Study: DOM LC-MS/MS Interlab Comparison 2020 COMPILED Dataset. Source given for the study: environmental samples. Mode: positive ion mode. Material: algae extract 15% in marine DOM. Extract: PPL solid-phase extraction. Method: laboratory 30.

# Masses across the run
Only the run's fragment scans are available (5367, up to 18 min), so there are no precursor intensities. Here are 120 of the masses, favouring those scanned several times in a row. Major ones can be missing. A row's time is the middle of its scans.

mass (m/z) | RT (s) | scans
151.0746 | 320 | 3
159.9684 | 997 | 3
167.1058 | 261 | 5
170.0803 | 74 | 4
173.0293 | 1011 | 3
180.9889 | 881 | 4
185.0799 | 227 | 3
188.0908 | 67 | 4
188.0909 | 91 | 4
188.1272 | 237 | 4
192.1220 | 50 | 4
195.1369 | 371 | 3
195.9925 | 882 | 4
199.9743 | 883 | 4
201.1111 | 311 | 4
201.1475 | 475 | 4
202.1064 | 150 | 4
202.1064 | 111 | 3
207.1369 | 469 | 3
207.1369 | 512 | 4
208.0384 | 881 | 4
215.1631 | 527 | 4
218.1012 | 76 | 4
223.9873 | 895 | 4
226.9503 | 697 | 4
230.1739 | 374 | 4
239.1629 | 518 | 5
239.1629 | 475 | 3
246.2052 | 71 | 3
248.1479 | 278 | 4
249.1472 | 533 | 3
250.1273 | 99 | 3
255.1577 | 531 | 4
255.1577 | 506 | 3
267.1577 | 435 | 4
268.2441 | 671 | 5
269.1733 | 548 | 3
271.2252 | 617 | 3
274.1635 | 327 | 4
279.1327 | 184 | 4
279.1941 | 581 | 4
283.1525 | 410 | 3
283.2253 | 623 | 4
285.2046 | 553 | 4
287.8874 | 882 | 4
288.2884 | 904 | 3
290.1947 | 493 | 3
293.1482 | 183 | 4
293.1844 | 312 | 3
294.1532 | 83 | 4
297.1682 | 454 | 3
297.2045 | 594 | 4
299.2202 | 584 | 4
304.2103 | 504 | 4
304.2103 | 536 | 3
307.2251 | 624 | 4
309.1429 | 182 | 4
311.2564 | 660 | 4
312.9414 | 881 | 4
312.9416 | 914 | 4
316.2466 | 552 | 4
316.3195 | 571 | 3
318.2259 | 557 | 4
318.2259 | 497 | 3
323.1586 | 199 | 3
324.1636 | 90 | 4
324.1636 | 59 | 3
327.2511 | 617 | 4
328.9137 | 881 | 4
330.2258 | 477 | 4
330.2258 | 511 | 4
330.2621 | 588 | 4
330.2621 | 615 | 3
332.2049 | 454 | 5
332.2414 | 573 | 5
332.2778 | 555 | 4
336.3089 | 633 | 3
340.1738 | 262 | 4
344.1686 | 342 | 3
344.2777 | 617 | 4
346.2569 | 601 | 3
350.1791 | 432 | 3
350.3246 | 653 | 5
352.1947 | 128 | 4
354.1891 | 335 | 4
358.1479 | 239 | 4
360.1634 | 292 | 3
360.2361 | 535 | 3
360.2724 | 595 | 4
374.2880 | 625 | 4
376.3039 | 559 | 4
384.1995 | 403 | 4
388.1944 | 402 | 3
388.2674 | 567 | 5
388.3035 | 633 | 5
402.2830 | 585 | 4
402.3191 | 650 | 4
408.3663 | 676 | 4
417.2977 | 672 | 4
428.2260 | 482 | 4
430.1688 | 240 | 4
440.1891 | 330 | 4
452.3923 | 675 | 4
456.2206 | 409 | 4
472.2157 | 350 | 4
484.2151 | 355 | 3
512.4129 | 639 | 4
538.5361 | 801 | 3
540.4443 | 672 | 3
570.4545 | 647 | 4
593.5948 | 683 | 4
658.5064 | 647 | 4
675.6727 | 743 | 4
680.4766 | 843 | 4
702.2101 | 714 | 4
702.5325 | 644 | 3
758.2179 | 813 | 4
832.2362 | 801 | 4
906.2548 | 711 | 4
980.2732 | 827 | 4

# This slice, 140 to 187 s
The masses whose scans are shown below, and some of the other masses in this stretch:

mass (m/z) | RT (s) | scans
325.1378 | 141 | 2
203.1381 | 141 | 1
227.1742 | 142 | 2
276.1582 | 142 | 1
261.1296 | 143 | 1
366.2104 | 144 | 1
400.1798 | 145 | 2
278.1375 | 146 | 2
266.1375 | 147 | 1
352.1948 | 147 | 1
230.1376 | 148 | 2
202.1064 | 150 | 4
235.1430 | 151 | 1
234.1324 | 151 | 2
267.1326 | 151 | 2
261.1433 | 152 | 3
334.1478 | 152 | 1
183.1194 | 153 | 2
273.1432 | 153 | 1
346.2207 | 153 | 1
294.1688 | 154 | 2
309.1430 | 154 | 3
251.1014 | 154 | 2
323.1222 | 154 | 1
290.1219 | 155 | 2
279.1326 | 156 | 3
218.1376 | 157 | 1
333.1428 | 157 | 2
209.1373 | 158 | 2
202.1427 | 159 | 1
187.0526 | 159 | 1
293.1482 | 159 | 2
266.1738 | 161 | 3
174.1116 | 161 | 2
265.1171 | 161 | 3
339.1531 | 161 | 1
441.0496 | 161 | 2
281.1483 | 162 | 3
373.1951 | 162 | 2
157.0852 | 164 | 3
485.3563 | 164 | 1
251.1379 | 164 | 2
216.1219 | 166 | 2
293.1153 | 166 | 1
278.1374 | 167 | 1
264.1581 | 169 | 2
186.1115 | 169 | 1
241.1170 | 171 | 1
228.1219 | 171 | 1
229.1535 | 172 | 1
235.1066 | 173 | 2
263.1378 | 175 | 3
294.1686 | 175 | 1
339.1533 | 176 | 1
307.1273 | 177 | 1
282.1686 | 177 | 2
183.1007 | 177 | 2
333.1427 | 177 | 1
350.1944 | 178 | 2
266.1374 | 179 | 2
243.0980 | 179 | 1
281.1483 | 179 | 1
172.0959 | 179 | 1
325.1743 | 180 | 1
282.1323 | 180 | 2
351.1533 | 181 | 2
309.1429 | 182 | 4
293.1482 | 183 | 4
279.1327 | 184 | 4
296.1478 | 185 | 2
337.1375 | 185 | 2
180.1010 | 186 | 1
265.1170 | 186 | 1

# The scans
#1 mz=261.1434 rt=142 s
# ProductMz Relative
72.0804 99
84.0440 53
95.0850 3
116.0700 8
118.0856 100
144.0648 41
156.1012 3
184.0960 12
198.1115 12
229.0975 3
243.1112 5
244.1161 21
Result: Likely formula C11H20N2O5 ([M+H]+, ion C11H21N2O5+). Class: Carboxylic acids and derivatives.
Structure candidates for C11H20N2O5 [M+H]+, most likely first:
- COC(=O)C(N)CCC(=O)NC(C(=O)O)C(C)C (in silico): 0.12
- something else: 0.88
Annotated peaks:
- m/z 72.0804 C4H10N+
- m/z 84.0440 C4H6NO+
- m/z 116.0700 C5H10NO2+
- m/z 118.0856 C5H12NO2+
- m/z 144.0648 C6H10NO3+
- m/z 184.0960 C9H14NO3+ loss of C2H7NO2
- m/z 198.1115 C10H16NO3+ loss of CH5NO2
- m/z 244.1161 C11H18NO5+ loss of NH3

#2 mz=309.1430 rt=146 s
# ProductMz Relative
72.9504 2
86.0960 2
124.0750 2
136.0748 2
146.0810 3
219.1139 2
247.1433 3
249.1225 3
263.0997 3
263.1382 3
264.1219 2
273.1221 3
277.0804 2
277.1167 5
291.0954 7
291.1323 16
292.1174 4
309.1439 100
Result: Ion formula C15H21N2O5+; adduct and structure open.
Annotated peaks:
- m/z 86.0960 C5H12N+
- m/z 124.0750 C7H10NO+
- m/z 136.0748 C8H10NO+
- m/z 146.0810 C6H12NO3+
- m/z 247.1433 C14H19N2O2+ loss of CH2O3
- m/z 249.1225 C13H17N2O3+ loss of C2H4O2
- m/z 263.1382 C14H19N2O3+ loss of CH2O2
- m/z 264.1219 C14H18NO4+ loss of CH3NO
- m/z 273.1221 C15H17N2O3+ loss of 2 H2O
- m/z 277.1167 C14H17N2O4+ loss of CH4O
- m/z 291.1323 C15H19N2O4+ loss of H2O
- m/z 309.1439 C15H21N2O5+ precursor

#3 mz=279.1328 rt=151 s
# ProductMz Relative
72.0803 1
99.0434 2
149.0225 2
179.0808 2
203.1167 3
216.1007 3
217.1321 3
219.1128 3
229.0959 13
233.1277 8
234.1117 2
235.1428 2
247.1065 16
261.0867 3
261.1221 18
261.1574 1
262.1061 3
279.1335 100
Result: Ion formula C14H19N2O4+; adduct and structure open.
Annotated peaks:
- m/z 72.0803 C4H10N+
- m/z 99.0434 C5H7O2+
- m/z 149.0225 C8H5O3+
- m/z 179.0808 C9H11N2O2+
- m/z 203.1167 C12H15N2O+ loss of C2H4O3
- m/z 216.1007 C13H14NO2+ loss of CH5NO2
- m/z 217.1321 C13H17N2O+ loss of CH2O3
- m/z 229.0959 C13H13N2O2+
- m/z 233.1277 C13H17N2O2+ loss of CH2O2
- m/z 234.1117 C13H16NO3+ loss of CH3NO
- m/z 235.1428 C13H19N2O2+ loss of CO2
- m/z 247.1065 C13H15N2O3+ loss of CH4O
- m/z 261.1221 C14H17N2O3+ loss of H2O
- m/z 262.1061 C14H16NO4+ loss of NH3
- m/z 279.1335 C14H19N2O4+ precursor

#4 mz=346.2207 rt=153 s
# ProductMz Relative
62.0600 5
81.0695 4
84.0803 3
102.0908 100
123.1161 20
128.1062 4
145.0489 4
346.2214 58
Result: Ion formula C17H32NO6+; adduct and structure open.
Annotated peaks:
- m/z 62.0600 C2H8NO+
- m/z 81.0695 C6H9+
- m/z 102.0908 C5H12NO+
- m/z 123.1161 C9H15+
- m/z 128.1062 C7H14NO+
- m/z 145.0489 C6H9O4+
- m/z 346.2214 C17H32NO6+ precursor

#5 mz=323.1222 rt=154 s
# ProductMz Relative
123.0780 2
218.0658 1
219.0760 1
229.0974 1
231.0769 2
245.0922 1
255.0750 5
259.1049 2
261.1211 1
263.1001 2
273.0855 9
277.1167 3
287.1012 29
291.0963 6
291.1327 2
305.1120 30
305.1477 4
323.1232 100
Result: Likely formula C15H18N2O6 ([M+H]+, ion C15H19N2O6+).
Annotated peaks:
- m/z 219.0760 C11H11N2O3+
- m/z 255.0750 C14H11N2O3+
- m/z 261.1211 C14H17N2O3+ loss of CH2O3
- m/z 273.0855 C14H13N2O4+
- m/z 277.1167 C14H17N2O4+ loss of CH2O2
- m/z 287.1012 C15H15N2O4+ loss of 2 H2O
- m/z 291.0963 C14H15N2O5+ loss of CH4O
- m/z 305.1120 C15H17N2O5+ loss of H2O
- m/z 323.1232 C15H19N2O6+ precursor

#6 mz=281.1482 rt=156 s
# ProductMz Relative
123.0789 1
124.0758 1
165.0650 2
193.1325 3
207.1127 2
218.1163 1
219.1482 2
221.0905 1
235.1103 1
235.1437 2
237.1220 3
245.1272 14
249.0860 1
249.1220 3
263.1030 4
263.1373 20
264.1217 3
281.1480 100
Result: Ion formula C14H21N2O4+; adduct and structure open.
Structure candidates for C14H20N2O4 [M+H]+, most likely first:
- NCCCC(NC(Cc1ccccc1)C(=O)O)C(=O)O: 0.15
- 2,5-bis(propylamino)terephthalic acid, CCCNc1cc(C(=O)O)c(NCCC)cc1C(=O)O: 0.09
- something else: 0.76
Annotated peaks:
- m/z 123.0789 C8H11O+
- m/z 124.0758 C7H10NO+
- m/z 165.0650 C8H9N2O2+
- m/z 193.1325 C11H17N2O+ loss of C3H4O3
- m/z 207.1127 C11H15N2O2+ loss of C3H6O2
- m/z 218.1163 C13H16NO2+ loss of CH5NO2
- m/z 219.1482 C13H19N2O+ loss of CH2O3
- m/z 221.0905 C11H13N2O3+ loss of C3H8O
- m/z 235.1437 C13H19N2O2+ loss of CH2O2
- m/z 237.1220 C12H17N2O3+ loss of C2H4O
- m/z 245.1272 C14H17N2O2+ loss of 2 H2O
- m/z 249.1220 C13H17N2O3+ loss of CH4O
- m/z 263.1373 C14H19N2O3+ loss of H2O
- m/z 264.1217 C14H18NO4+ loss of NH3
- m/z 281.1480 C14H21N2O4+ precursor

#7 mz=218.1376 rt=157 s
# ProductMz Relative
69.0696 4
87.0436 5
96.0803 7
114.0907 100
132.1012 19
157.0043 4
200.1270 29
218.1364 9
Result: Ion formula C10H20NO4+; adduct and structure open.
Annotated peaks:
- m/z 87.0436 C4H7O2+
- m/z 96.0803 C6H10N+
- m/z 114.0907 C6H12NO+
- m/z 132.1012 C6H14NO2+ loss of C4H6O2
- m/z 200.1270 C10H18NO3+ loss of H2O
- m/z 218.1364 C10H20NO4+ precursor

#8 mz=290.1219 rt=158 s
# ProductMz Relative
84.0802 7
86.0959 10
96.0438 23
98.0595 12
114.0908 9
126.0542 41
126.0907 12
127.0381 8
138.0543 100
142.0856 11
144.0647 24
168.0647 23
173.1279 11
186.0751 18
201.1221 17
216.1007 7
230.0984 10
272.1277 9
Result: Ion formula C12H20NO7+; adduct and structure open. Class: Organooxygen compounds.
Structure candidates for C12H19NO7 [M+H]+, most likely first:
- C=C(C)C(=O)OC1OC(CO)C(O)C(O)C1NC(C)=O: 0.13
- CC(=O)N(C(=O)C1CC1)C1C(O)OC(CO)C(O)C1O (in silico): 0.04
- C=C(C)C(=O)OCC1OC(O)C(NC(C)=O)C(O)C1O: 0.03
- something else: 0.80
Annotated peaks:
- m/z 84.0802 C5H10N+
- m/z 86.0959 C5H12N+
- m/z 96.0438 C5H6NO+
- m/z 98.0595 C5H8NO+
- m/z 114.0908 C6H12NO+
- m/z 126.0542 C6H8NO2+
- m/z 126.0907 C7H12NO+
- m/z 127.0381 C6H7O3+
- m/z 138.0543 C7H8NO2+
- m/z 142.0856 C7H12NO2+
- m/z 144.0647 C6H10NO3+
- m/z 168.0647 C8H10NO3+
- m/z 186.0751 C8H12NO4+

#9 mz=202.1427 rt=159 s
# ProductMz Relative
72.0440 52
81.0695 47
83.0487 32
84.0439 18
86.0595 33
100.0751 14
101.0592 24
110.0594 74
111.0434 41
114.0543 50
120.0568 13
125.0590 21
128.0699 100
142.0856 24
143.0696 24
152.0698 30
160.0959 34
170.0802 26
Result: Likely formula C10H19NO3 ([M+H]+, ion C10H20NO3+).
Annotated peaks:
- m/z 72.0440 C3H6NO+
- m/z 81.0695 C6H9+
- m/z 83.0487 C5H7O+
- m/z 84.0439 C4H6NO+
- m/z 86.0595 C4H8NO+
- m/z 100.0751 C5H10NO+
- m/z 101.0592 C5H9O2+
- m/z 110.0594 C6H8NO+
- m/z 111.0434 C6H7O2+
- m/z 114.0543 C5H8NO2+ loss of C5H12O
- m/z 120.0568 C8H8O+•
- m/z 125.0590 C7H9O2+
- m/z 128.0699 C6H10NO2+ loss of C4H10O
- m/z 142.0856 C7H12NO2+ loss of C3H8O
- m/z 143.0696 C7H11O3+ loss of C3H9N
- m/z 160.0959 C7H14NO3+ loss of C3H6

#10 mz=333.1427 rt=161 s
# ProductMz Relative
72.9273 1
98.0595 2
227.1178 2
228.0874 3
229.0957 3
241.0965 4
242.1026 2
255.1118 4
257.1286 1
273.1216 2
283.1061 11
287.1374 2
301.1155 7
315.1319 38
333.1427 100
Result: Likely formula C17H20N2O5 ([M+H]+, ion C17H21N2O5+).
Annotated peaks:
- m/z 98.0595 C5H8NO+
- m/z 229.0957 C13H13N2O2+
- m/z 241.0965 C14H13N2O2+ loss of C3H8O3
- m/z 255.1118 C15H15N2O2+ loss of C2H6O3
- m/z 273.1216 C15H17N2O3+ loss of C2H4O2
- m/z 283.1061 C16H15N2O3+
- m/z 287.1374 C16H19N2O3+ loss of CH2O2
- m/z 315.1319 C17H19N2O4+ loss of H2O
- m/z 333.1427 C17H21N2O5+ precursor

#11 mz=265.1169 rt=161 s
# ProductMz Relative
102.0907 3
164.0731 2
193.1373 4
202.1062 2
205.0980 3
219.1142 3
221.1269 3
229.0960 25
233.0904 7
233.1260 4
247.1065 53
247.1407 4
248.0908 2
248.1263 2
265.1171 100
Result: Likely formula C13H16N2O4 ([M+H]+, ion C13H17N2O4+).
Annotated peaks:
- m/z 102.0907 C5H12NO+
- m/z 221.1269 C12H17N2O2+ loss of CO2
- m/z 229.0960 C13H13N2O2+ loss of 2 H2O
- m/z 233.0904 C12H13N2O3+ loss of CH4O
- m/z 247.1065 C13H15N2O3+ loss of H2O
- m/z 265.1171 C13H17N2O4+ precursor

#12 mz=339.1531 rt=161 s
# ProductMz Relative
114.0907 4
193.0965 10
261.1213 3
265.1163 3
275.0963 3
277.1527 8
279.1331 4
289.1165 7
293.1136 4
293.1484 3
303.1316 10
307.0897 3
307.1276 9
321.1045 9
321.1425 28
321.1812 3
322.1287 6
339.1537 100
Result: Ion formula C16H23N2O6+; adduct and structure open.
Annotated peaks:
- m/z 114.0907 C6H12NO+
- m/z 193.0965 C10H13N2O2+
- m/z 261.1213 C14H17N2O3+ loss of C2H6O3
- m/z 265.1163 C13H17N2O4+ loss of C3H6O2
- m/z 277.1527 C15H21N2O3+ loss of CH2O3
- m/z 279.1331 C14H19N2O4+ loss of C2H4O2
- m/z 289.1165 C15H17N2O4+
- m/z 293.1484 C15H21N2O4+ loss of CH2O2
- m/z 303.1316 C16H19N2O4+ loss of 2 H2O
- m/z 307.1276 C15H19N2O5+ loss of CH4O
- m/z 321.1425 C16H21N2O5+ loss of H2O
- m/z 339.1537 C16H23N2O6+ precursor

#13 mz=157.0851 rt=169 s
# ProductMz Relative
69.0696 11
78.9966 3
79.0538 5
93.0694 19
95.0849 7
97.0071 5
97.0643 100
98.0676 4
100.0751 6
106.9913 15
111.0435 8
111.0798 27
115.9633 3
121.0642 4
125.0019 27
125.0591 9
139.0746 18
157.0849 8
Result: Ion formula C8H13O3+; adduct and structure open.
Annotated peaks:
- m/z 69.0696 C5H9+ loss of C3H4O3
- m/z 79.0538 C6H7+ loss of C2H6O3
- m/z 93.0694 C7H9+ loss of CH2O2 + H2O
- m/z 95.0849 C7H11+ loss of CH2O3
- m/z 97.0643 C6H9O+ loss of C2H4O2
- m/z 111.0435 C6H7O2+ loss of C2H6O
- m/z 111.0798 C7H11O+ loss of CH2O2
- m/z 121.0642 C8H9O+ loss of 2 H2O
- m/z 125.0591 C7H9O2+ loss of CH4O
- m/z 139.0746 C8H11O2+ loss of H2O
- m/z 157.0849 C8H13O3+ precursor

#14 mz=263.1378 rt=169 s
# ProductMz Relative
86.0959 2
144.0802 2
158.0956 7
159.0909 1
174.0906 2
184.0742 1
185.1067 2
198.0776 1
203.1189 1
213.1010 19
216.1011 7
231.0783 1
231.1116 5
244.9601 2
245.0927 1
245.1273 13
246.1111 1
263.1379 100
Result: Ion formula C14H19N2O3+; adduct and structure open.
Annotated peaks:
- m/z 86.0959 C5H12N+
- m/z 144.0802 C10H10N+
- m/z 158.0956 C11H12N+
- m/z 159.0909 C10H11N2+
- m/z 174.0906 C11H12NO+ loss of C3H7NO2
- m/z 185.1067 C12H13N2+ loss of C2H6O3
- m/z 213.1010 C13H13N2O+
- m/z 216.1011 C13H14NO2+ loss of CH5NO
- m/z 231.1116 C13H15N2O2+ loss of CH4O
- m/z 245.1273 C14H17N2O2+ loss of H2O
- m/z 263.1379 C14H19N2O3+ precursor

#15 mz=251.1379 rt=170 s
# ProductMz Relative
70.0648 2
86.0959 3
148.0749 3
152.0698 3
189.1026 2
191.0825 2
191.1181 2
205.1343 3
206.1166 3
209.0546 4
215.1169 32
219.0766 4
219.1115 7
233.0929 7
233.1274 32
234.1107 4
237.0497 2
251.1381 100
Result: Ion formula C13H19N2O3+; adduct and structure open.
Annotated peaks:
- m/z 70.0648 C4H8N+
- m/z 86.0959 C5H12N+
- m/z 148.0749 C9H10NO+
- m/z 152.0698 C8H10NO2+ loss of C5H9NO
- m/z 206.1166 C12H16NO2+ loss of CH3NO
- m/z 215.1169 C13H15N2O+ loss of 2 H2O
- m/z 219.1115 C12H15N2O2+ loss of CH4O
- m/z 233.1274 C13H17N2O2+ loss of H2O
- m/z 234.1107 C13H16NO3+ loss of NH3
- m/z 251.1381 C13H19N2O3+ precursor

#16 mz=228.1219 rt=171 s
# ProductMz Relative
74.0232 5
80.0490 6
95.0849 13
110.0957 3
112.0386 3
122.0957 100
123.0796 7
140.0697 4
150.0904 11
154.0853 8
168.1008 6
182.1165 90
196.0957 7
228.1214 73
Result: Likely formula C11H17NO4 ([M+H]+, ion C11H18NO4+). Class: Carboxylic acids and derivatives.
Structure candidates for C11H17NO4 [M+H]+, most likely first:
- C=C(C)C1CNC(C(=O)O)C1CC(=O)OC (in silico): 0.15
- something else: 0.85
Annotated peaks:
- m/z 74.0232 C2H4NO2+
- m/z 80.0490 C5H6N+
- m/z 95.0849 C7H11+
- m/z 122.0957 C8H12N+
- m/z 123.0796 C8H11O+
- m/z 150.0904 C9H12NO+ loss of C2H6O3
- m/z 154.0853 C8H12NO2+ loss of C3H6O2
- m/z 168.1008 C9H14NO2+ loss of C2H4O2
- m/z 182.1165 C10H16NO2+ loss of CH2O2
- m/z 196.0957 C10H14NO3+ loss of CH4O
- m/z 228.1214 C11H18NO4+ precursor

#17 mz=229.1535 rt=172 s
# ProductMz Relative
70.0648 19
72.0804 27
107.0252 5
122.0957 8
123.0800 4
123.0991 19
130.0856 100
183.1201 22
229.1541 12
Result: Likely formula C11H20N2O3 ([M+H]+, ion C11H21N2O3+). Class: Carboxylic acids and derivatives.
Annotated peaks:
- m/z 70.0648 C4H8N+
- m/z 72.0804 C4H10N+
- m/z 122.0957 C8H12N+
- m/z 130.0856 C6H12NO2+ loss of C5H9NO
- m/z 229.1541 C11H21N2O3+ precursor

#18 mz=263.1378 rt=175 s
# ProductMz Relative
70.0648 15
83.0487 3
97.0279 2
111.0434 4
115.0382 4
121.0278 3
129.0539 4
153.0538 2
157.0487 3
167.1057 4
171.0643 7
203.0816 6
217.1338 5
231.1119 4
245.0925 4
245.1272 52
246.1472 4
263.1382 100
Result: Ion formula C14H19N2O3+; adduct and structure open. May be an in-source fragment.
Annotated peaks:
- m/z 70.0648 C4H8N+
- m/z 83.0487 C5H7O+
- m/z 97.0279 C5H5O2+
- m/z 111.0434 C6H7O2+
- m/z 115.0382 C5H7O3+
- m/z 121.0278 C7H5O2+
- m/z 129.0539 C6H9O3+
- m/z 153.0538 C8H9O3+
- m/z 167.1057 C10H15O2+ loss of C4H4N2O
- m/z 231.1119 C13H15N2O2+ loss of CH4O
- m/z 245.1272 C14H17N2O2+ loss of H2O
- m/z 263.1382 C14H19N2O3+ precursor

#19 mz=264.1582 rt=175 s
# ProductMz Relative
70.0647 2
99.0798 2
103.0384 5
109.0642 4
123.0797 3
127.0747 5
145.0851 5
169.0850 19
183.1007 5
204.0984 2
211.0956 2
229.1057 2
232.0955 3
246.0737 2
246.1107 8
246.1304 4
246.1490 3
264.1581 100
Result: Ion formula C15H22NO3+; adduct and structure open.
Annotated peaks:
- m/z 70.0647 C4H8N+
- m/z 99.0798 C6H11O+
- m/z 103.0384 C4H7O3+
- m/z 109.0642 C7H9O+
- m/z 123.0797 C8H11O+
- m/z 127.0747 C7H11O2+
- m/z 145.0851 C7H13O3+
- m/z 169.0850 C9H13O3+ loss of C6H9N
- m/z 183.1007 C10H15O3+ loss of C5H7N
- m/z 264.1581 C15H22NO3+ precursor

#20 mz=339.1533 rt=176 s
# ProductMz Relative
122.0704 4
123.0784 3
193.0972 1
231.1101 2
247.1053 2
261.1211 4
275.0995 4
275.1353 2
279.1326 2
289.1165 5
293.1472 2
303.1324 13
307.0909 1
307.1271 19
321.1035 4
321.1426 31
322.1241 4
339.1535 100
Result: Ion formula C16H23N2O6+; adduct and structure open.
Annotated peaks:
- m/z 261.1211 C14H17N2O3+ loss of C2H6O3
- m/z 279.1326 C14H19N2O4+ loss of C2H4O2
- m/z 289.1165 C15H17N2O4+
- m/z 293.1472 C15H21N2O4+ loss of CH2O2
- m/z 303.1324 C16H19N2O4+ loss of 2 H2O
- m/z 307.1271 C15H19N2O5+ loss of CH4O
- m/z 321.1426 C16H21N2O5+ loss of H2O
- m/z 339.1535 C16H23N2O6+ precursor

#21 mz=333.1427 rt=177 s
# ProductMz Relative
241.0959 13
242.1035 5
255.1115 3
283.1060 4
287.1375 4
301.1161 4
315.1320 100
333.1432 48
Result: Ion formula C17H21N2O5+; adduct and structure open.
Annotated peaks:
- m/z 241.0959 C14H13N2O2+ loss of C3H8O3
- m/z 283.1060 C16H15N2O3+
- m/z 301.1161 C16H17N2O4+ loss of CH4O
- m/z 315.1320 C17H19N2O4+ loss of H2O
- m/z 333.1432 C17H21N2O5+ precursor

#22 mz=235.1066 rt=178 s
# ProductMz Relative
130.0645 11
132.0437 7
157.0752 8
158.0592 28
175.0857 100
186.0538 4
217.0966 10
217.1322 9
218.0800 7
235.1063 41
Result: Ion formula C12H15N2O3+; adduct and structure open.
Annotated peaks:
- m/z 130.0645 C9H8N+
- m/z 132.0437 C8H6NO+
- m/z 157.0752 C10H9N2+ loss of C2H6O3
- m/z 158.0592 C10H8NO+ loss of C2H7NO2
- m/z 175.0857 C10H11N2O+ loss of C2H4O2
- m/z 217.0966 C12H13N2O2+ loss of H2O
- m/z 218.0800 C12H12NO3+ loss of NH3
- m/z 235.1063 C12H15N2O3+ precursor

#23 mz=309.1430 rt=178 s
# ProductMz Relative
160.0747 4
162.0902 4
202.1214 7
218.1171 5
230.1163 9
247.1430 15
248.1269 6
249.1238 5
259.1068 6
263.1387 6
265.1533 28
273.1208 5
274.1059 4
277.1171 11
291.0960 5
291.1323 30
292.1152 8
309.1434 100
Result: Ion formula C15H21N2O5+; adduct and structure open.
Annotated peaks:
- m/z 160.0747 C10H10NO+
- m/z 162.0902 C10H12NO+
- m/z 202.1214 C13H16NO+
- m/z 218.1171 C13H16NO2+ loss of C2H5NO3
- m/z 230.1163 C14H16NO2+ loss of CH5NO3
- m/z 247.1430 C14H19N2O2+ loss of CH2O3
- m/z 248.1269 C14H18NO3+ loss of CH3NO2
- m/z 259.1068 C14H15N2O3+
- m/z 265.1533 C14H21N2O3+ loss of CO2
- m/z 274.1059 C15H16NO4+ loss of H2O + NH3
- m/z 277.1171 C14H17N2O4+ loss of CH4O
- m/z 291.1323 C15H19N2O4+ loss of H2O
- m/z 309.1434 C15H21N2O5+ precursor

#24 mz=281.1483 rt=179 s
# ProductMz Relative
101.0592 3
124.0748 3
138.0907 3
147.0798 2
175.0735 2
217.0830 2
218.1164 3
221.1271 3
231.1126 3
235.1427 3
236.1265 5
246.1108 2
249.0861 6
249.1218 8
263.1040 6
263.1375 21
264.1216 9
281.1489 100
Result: Ion formula C14H21N2O4+; adduct and structure open.
Annotated peaks:
- m/z 101.0592 C5H9O2+
- m/z 124.0748 C7H10NO+
- m/z 138.0907 C8H12NO+
- m/z 147.0798 C10H11O+
- m/z 175.0735 C11H11O2+
- m/z 218.1164 C13H16NO2+ loss of CH5NO2
- m/z 221.1271 C12H17N2O2+ loss of C2H4O2
- m/z 235.1427 C13H19N2O2+ loss of CH2O2
- m/z 236.1265 C13H18NO3+ loss of CH3NO
- m/z 246.1108 C14H16NO3+ loss of H2O + NH3
- m/z 249.1218 C13H17N2O3+ loss of CH4O
- m/z 263.1375 C14H19N2O3+ loss of H2O
- m/z 264.1216 C14H18NO4+ loss of NH3
- m/z 281.1489 C14H21N2O4+ precursor

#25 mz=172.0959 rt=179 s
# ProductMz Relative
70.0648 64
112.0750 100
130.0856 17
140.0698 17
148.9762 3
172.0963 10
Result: Ion formula C8H14NO3+; adduct and structure open.
Annotated peaks:
- m/z 70.0648 C4H8N+
- m/z 112.0750 C6H10NO+ loss of C2H4O2
- m/z 130.0856 C6H12NO2+ loss of C2H2O
- m/z 140.0698 C7H10NO2+ loss of CH4O
- m/z 172.0963 C8H14NO3+ precursor

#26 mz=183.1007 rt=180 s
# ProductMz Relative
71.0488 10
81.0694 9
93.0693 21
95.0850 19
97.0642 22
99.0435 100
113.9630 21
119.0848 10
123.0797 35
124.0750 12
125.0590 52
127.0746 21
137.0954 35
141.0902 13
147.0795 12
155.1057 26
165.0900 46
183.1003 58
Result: Ion formula C10H15O3+; adduct and structure open.
Annotated peaks:
- m/z 71.0488 C4H7O+
- m/z 81.0694 C6H9+
- m/z 93.0693 C7H9+ loss of C3H6O3
- m/z 95.0850 C7H11+ loss of C3H4O3
- m/z 97.0642 C6H9O+ loss of C4H6O2
- m/z 99.0435 C5H7O2+ loss of C5H8O
- m/z 119.0848 C9H11+ loss of CH2O2 + H2O
- m/z 123.0797 C8H11O+ loss of C2H4O2
- m/z 125.0590 C7H9O2+ loss of C3H6O
- m/z 127.0746 C7H11O2+ loss of C3H4O
- m/z 137.0954 C9H13O+ loss of CH2O2
- m/z 141.0902 C8H13O2+ loss of C2H2O
- m/z 147.0795 C10H11O+ loss of 2 H2O
- m/z 155.1057 C9H15O2+ loss of CO
- m/z 165.0900 C10H13O2+ loss of H2O
- m/z 183.1003 C10H15O3+ precursor

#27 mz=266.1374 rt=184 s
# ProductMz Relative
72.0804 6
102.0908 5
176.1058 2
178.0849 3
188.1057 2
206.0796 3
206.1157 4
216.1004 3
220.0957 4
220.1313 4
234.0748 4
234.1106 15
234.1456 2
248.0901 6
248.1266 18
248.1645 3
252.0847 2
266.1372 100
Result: Ion formula C14H20NO4+; adduct and structure open.
Annotated peaks:
- m/z 72.0804 C4H10N+
- m/z 102.0908 C5H12NO+
- m/z 176.1058 C11H14NO+ loss of C3H6O3
- m/z 178.0849 C10H12NO2+ loss of C4H8O2
- m/z 188.1057 C12H14NO+ loss of C2H6O3
- m/z 206.0796 C11H12NO3+ loss of C3H8O
- m/z 206.1157 C12H16NO2+ loss of C2H4O2
- m/z 216.1004 C13H14NO2+
- m/z 220.0957 C12H14NO3+ loss of C2H6O
- m/z 220.1313 C13H18NO2+ loss of CH2O2
- m/z 234.1106 C13H16NO3+ loss of CH4O
- m/z 248.1266 C14H18NO3+ loss of H2O
- m/z 266.1372 C14H20NO4+ precursor

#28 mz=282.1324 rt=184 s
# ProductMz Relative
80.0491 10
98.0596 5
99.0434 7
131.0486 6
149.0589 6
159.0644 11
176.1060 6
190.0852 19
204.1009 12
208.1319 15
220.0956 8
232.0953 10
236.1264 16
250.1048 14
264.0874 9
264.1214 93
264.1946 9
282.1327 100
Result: Likely formula C14H19NO5 ([M+H]+, ion C14H20NO5+).
Annotated peaks:
- m/z 80.0491 C5H6N+
- m/z 98.0596 C5H8NO+
- m/z 99.0434 C5H7O2+
- m/z 131.0486 C9H7O+
- m/z 149.0589 C9H9O2+
- m/z 159.0644 C7H11O4+
- m/z 176.1060 C11H14NO+
- m/z 190.0852 C11H12NO2+ loss of C3H8O3
- m/z 204.1009 C12H14NO2+ loss of C2H6O3
- m/z 208.1319 C12H18NO2+ loss of C2H2O3
- m/z 220.0956 C12H14NO3+ loss of C2H6O2
- m/z 232.0953 C13H14NO3+
- m/z 236.1264 C13H18NO3+ loss of CH2O2
- m/z 264.1214 C14H18NO4+ loss of H2O
- m/z 282.1327 C14H20NO5+ precursor

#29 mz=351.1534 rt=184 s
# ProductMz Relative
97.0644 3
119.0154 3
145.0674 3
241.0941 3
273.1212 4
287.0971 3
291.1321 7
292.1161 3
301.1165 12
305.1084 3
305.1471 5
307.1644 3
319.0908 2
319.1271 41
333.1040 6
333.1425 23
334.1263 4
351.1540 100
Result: Tentative composition C17H23N2O6+.
Annotated peaks:
- m/z 97.0644 C6H9O+
- m/z 273.1212 C15H17N2O3+ loss of C2H6O3
- m/z 291.1321 C15H19N2O4+ loss of C2H4O2
- m/z 292.1161 C15H18NO5+ loss of C2H5NO
- m/z 301.1165 C16H17N2O4+
- m/z 305.1471 C16H21N2O4+ loss of CH2O2
- m/z 307.1644 C16H23N2O4+ loss of CO2
- m/z 319.1271 C16H19N2O5+ loss of CH4O
- m/z 333.1425 C17H21N2O5+ loss of H2O
- m/z 334.1263 C17H20NO6+ loss of NH3
- m/z 351.1540 C17H23N2O6+ precursor

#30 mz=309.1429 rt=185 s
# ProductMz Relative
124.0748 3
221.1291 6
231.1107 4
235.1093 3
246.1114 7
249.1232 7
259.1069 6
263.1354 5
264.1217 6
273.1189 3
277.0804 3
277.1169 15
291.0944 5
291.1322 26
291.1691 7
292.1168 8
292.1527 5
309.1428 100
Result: Ion formula C15H21N2O5+; adduct and structure open.
Annotated peaks:
- m/z 124.0748 C7H10NO+
- m/z 231.1107 C13H15N2O2+ loss of C2H6O3
- m/z 246.1114 C14H16NO3+ loss of CH5NO2
- m/z 259.1069 C14H15N2O3+
- m/z 264.1217 C14H18NO4+ loss of CH3NO
- m/z 277.1169 C14H17N2O4+ loss of CH4O
- m/z 291.1322 C15H19N2O4+ loss of H2O
- m/z 292.1168 C15H18NO5+ loss of NH3
- m/z 309.1428 C15H21N2O5+ precursor

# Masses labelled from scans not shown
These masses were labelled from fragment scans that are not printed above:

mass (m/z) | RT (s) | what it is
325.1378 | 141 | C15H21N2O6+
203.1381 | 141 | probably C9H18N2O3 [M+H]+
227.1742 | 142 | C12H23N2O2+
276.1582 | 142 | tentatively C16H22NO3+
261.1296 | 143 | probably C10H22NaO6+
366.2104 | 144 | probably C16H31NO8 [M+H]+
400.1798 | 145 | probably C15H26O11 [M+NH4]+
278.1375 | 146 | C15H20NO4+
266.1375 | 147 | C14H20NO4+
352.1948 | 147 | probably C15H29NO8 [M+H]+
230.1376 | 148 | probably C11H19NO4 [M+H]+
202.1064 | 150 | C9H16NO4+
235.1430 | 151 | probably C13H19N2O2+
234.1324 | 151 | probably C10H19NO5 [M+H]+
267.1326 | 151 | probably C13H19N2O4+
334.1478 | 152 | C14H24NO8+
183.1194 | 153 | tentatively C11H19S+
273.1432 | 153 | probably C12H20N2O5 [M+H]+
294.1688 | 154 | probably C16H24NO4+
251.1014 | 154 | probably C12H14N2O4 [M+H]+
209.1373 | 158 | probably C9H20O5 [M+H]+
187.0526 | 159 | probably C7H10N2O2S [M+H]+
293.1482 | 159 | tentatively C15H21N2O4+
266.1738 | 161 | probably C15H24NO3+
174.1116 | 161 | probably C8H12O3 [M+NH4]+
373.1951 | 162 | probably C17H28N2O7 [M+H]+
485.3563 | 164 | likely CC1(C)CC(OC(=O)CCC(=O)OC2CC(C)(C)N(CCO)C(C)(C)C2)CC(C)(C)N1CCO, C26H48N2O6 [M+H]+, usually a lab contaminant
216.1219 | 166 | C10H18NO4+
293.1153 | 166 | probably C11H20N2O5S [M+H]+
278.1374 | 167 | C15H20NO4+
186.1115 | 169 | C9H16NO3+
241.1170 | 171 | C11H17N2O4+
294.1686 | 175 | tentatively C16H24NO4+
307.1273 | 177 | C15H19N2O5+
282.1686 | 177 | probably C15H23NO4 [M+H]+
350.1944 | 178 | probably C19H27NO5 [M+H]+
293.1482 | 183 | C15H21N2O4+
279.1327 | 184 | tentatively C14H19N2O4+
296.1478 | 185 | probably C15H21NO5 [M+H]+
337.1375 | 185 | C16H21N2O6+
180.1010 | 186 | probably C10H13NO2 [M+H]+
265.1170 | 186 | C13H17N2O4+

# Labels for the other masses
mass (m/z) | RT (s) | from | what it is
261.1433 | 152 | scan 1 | probably C11H20N2O5 [M+H]+
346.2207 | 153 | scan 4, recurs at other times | C17H32NO6+ (perhaps background, or a peak's tail)
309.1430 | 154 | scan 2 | C15H21N2O5+
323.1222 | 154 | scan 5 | probably C15H18N2O6 [M+H]+
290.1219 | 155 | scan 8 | C12H20NO7+
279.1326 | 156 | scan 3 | C14H19N2O4+
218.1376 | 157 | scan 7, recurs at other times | C10H20NO4+ (perhaps background, or a peak's tail)
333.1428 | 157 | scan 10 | probably C17H20N2O5 [M+H]+
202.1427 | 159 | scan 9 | probably C10H19NO3 [M+H]+
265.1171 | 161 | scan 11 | probably C13H16N2O4 [M+H]+
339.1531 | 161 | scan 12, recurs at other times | C16H23N2O6+ (perhaps background, or a peak's tail)
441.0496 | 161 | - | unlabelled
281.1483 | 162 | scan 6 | C14H21N2O4+
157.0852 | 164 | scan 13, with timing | probably [M+H]+ of the molecule that gives 174.1116 (C8H12O3)
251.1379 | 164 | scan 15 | C13H19N2O3+
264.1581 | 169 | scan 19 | C15H22NO3+
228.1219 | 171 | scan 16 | probably C11H17NO4 [M+H]+
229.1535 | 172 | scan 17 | probably C11H20N2O3 [M+H]+
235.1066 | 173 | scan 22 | C12H15N2O3+
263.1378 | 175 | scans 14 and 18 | C14H19N2O3+
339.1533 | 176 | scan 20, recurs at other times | C16H23N2O6+ (perhaps background, or a peak's tail)
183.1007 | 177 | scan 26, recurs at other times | C10H15O3+ (perhaps background, or a peak's tail)
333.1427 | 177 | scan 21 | C17H21N2O5+
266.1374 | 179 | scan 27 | C14H20NO4+
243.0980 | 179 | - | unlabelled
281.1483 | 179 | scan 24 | C14H21N2O4+
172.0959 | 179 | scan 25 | C8H14NO3+
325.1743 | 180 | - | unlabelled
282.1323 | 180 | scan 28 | probably C14H19NO5 [M+H]+
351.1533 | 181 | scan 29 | tentatively C17H23N2O6+
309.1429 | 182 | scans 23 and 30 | C15H21N2O5+

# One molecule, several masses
- At 161 s, 2 masses probably come from one molecule, C8H12O3: 174.1116 [M+NH4]+ and 157.0852 [M+H]+.